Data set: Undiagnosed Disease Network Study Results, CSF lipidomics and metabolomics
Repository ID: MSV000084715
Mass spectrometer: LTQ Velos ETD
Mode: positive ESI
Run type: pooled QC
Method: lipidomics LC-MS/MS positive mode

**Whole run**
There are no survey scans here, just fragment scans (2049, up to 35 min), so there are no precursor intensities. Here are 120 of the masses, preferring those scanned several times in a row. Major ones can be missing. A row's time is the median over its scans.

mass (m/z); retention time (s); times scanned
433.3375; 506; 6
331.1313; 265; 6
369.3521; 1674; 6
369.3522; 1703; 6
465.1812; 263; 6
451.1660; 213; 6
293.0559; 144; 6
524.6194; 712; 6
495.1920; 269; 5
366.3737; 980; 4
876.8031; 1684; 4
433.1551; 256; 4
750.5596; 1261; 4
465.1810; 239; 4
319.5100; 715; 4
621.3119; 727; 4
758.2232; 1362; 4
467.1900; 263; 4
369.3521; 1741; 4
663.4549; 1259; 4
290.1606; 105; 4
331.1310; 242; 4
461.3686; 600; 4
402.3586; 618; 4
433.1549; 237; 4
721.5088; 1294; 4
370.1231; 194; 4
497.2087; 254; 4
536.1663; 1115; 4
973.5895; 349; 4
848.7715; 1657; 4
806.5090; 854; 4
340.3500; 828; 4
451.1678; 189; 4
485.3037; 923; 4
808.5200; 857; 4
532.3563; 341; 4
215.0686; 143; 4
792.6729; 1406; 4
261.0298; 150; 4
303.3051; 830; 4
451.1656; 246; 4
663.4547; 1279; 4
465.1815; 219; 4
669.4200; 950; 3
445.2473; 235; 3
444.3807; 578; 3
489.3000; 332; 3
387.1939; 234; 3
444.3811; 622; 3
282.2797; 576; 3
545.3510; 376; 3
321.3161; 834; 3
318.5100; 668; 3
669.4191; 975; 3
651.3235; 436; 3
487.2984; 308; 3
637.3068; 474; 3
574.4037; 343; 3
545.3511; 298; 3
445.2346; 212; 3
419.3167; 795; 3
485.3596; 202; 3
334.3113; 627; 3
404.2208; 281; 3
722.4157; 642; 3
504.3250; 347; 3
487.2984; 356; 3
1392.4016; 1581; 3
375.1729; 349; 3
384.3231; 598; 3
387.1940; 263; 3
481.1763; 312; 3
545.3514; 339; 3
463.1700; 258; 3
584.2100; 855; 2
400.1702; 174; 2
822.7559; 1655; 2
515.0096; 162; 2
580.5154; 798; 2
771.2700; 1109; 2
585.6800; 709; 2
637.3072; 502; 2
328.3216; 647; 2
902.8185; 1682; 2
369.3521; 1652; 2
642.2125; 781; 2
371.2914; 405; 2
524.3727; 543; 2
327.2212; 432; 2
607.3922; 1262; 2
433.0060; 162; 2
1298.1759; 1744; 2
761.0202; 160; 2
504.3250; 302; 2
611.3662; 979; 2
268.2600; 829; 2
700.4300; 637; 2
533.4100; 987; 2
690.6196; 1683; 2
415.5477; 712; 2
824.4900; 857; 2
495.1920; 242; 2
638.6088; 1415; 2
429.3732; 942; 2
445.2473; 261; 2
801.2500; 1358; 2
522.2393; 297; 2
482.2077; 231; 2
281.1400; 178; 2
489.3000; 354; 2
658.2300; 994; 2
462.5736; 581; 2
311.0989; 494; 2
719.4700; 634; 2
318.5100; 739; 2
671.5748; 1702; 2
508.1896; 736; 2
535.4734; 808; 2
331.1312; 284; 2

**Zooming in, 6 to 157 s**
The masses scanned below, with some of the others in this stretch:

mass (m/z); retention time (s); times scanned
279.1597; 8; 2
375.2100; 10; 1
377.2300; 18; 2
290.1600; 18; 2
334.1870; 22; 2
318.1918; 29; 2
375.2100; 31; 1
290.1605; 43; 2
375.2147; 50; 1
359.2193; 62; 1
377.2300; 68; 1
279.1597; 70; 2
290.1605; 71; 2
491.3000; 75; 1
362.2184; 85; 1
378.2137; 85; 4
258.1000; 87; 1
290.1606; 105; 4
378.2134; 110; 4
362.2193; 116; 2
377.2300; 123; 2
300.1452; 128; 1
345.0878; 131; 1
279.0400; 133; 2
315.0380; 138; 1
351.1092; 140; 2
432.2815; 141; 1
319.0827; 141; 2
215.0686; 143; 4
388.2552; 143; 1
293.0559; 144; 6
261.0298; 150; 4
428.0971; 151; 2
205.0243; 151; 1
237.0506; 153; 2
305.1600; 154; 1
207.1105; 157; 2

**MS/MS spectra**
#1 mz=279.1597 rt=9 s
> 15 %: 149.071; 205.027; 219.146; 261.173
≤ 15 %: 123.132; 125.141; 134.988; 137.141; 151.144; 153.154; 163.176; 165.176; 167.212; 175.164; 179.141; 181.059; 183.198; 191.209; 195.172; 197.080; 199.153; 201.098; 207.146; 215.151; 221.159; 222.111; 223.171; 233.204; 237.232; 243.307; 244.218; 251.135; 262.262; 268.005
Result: Composition C16H23O4+; not identified further. A better scan would help confirm this. Much of the strong signal is not assigned to this ion.

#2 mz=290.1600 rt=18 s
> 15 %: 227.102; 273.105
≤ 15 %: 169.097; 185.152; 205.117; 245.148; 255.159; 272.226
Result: Composition C13H24NO6+; not identified further. A better scan would help confirm this. Much of the strong signal is not assigned to this ion.

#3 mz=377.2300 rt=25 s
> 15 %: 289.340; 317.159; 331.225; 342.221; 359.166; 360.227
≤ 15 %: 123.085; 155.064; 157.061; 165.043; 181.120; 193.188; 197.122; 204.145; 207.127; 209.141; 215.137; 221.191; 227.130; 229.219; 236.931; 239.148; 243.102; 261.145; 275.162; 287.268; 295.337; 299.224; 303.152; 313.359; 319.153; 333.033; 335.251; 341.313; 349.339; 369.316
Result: Ion formula probably C20H34NaO5+. A better scan would help confirm this. Much of the strong signal is not assigned to this ion.

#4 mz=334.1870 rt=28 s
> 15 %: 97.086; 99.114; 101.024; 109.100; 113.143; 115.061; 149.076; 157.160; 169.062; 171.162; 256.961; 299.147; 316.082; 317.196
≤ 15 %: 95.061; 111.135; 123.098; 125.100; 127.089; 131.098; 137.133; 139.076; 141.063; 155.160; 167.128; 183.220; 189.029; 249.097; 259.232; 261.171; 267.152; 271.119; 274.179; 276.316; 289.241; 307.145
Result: Low-mass fragments fit 157.160 C10H21O+, 137.133 C10H17+, 101.024 C4H5O3+, 95.061 C5H7N2+.

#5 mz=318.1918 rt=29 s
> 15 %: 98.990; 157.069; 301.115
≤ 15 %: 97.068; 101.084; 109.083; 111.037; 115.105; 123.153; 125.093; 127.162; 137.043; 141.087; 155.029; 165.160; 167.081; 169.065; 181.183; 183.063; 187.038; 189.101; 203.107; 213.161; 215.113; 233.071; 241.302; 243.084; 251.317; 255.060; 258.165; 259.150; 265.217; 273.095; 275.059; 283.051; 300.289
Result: Composition C15H28NO6+; not identified further. A better scan would help confirm this. Much of the strong signal is not assigned to this ion.

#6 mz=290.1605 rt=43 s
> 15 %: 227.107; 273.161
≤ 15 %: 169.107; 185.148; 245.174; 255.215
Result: Composition C13H24NO6+; not identified further. A better scan would help confirm this. Much of the strong signal is not assigned to this ion.

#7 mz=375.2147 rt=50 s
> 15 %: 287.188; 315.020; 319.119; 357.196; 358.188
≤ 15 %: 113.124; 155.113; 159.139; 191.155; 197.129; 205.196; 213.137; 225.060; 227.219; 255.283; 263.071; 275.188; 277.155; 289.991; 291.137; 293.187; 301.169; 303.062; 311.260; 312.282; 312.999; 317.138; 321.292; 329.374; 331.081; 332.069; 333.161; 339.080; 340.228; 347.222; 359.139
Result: Losses from the precursor: NH3 to 358.188. Low-mass fragments fit 159.139 C9H19O2+.

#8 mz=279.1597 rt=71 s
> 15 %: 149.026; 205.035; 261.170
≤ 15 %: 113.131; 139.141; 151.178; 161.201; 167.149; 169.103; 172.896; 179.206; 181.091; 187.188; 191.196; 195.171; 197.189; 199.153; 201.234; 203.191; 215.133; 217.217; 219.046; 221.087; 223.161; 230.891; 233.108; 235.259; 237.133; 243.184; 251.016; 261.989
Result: Composition C16H23O4+; not identified further. A better scan would help confirm this. Much of the strong signal is not assigned to this ion.

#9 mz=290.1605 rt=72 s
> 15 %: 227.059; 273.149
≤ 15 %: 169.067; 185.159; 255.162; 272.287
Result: Composition C13H24NO6+; not identified further. A better scan would help confirm this. Much of the strong signal is not assigned to this ion.

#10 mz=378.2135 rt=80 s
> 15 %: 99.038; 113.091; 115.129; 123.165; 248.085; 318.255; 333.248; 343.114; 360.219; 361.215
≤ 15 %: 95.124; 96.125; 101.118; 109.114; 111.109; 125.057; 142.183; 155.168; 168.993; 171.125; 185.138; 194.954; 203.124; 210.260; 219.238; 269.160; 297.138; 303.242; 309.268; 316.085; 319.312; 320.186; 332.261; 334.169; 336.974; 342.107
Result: Ion formula probably C17H32NO8+. A better scan would help confirm this. Much of the strong signal is not assigned to this ion.

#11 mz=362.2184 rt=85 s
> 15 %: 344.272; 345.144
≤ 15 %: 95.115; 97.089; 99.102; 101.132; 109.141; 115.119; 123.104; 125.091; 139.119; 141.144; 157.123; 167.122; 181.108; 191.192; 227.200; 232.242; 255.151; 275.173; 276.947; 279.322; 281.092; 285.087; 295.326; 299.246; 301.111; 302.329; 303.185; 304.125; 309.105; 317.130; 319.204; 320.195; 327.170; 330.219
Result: Composition C17H32NO7+; not identified further. A better scan would help confirm this. Much of the strong signal is not assigned to this ion.

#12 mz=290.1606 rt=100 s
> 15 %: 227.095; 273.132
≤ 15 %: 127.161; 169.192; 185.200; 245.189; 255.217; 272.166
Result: Composition C13H24NO6+; not identified further. A better scan would help confirm this.

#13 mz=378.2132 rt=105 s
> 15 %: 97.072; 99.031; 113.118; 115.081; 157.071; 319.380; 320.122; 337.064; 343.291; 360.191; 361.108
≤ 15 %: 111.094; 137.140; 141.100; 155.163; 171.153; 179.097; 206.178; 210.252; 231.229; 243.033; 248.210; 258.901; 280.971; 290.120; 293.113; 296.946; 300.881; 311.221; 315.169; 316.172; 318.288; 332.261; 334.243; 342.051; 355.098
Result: Ion formula probably C17H32NO8+. A better scan would help confirm this. Much of the strong signal is not assigned to this ion.

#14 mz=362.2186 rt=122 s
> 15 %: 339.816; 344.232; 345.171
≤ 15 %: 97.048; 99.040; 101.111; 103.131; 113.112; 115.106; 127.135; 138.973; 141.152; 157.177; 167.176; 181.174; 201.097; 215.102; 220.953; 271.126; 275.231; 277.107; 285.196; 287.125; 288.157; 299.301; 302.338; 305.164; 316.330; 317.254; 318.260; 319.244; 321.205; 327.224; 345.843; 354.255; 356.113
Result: Composition C17H32NO7+; not identified further. A better scan would help confirm this. Much of the strong signal is not assigned to this ion.

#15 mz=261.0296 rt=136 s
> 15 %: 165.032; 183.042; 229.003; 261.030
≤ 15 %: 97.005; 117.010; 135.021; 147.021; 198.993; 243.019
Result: Likely metal adduct ion. Estimated probability 0.72.

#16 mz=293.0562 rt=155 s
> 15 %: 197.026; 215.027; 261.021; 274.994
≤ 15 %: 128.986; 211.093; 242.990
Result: Ion formula probably C7H19O8P2+. This ion alone may not settle the call. Much of the strong signal is not assigned to this ion.

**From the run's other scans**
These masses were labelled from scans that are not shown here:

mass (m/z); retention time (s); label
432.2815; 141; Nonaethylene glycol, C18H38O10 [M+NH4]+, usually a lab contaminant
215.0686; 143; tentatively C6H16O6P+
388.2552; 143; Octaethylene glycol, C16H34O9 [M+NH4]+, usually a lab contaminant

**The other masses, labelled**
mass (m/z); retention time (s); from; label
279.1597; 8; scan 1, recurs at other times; probably C16H23O4+ (the spectrum may be mixed) (perhaps background, or a peak's tail)
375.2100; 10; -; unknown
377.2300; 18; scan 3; tentatively C20H34NaO5+ (the spectrum may be mixed)
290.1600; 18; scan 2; probably C13H24NO6+ (the spectrum may be mixed)
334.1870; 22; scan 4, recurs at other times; unknown (perhaps background, or a peak's tail)
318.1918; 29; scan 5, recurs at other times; probably C15H28NO6+ (the spectrum may be mixed) (perhaps background, or a peak's tail)
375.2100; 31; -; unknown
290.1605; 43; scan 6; probably C13H24NO6+ (the spectrum may be mixed)
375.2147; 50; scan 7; unknown
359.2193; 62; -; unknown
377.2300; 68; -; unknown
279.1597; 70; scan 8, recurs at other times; probably C16H23O4+ (the spectrum may be mixed) (perhaps background, or a peak's tail)
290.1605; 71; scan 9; probably C13H24NO6+ (the spectrum may be mixed)
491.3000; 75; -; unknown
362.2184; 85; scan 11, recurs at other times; probably C17H32NO7+ (the spectrum may be mixed) (perhaps background, or a peak's tail)
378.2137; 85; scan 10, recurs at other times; tentatively C17H32NO8+ (the spectrum may be mixed) (perhaps background, or a peak's tail)
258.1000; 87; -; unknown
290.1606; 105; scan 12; probably C13H24NO6+
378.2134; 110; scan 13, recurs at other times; tentatively C17H32NO8+ (the spectrum may be mixed) (perhaps background, or a peak's tail)
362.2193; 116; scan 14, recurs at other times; probably C17H32NO7+ (the spectrum may be mixed) (perhaps background, or a peak's tail)
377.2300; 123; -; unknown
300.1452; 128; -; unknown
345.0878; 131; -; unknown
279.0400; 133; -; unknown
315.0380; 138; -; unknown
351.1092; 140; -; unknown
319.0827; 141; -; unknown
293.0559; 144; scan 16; tentatively C7H19O8P2+ (the spectrum may be mixed)
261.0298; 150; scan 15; probably a metal adduct ion
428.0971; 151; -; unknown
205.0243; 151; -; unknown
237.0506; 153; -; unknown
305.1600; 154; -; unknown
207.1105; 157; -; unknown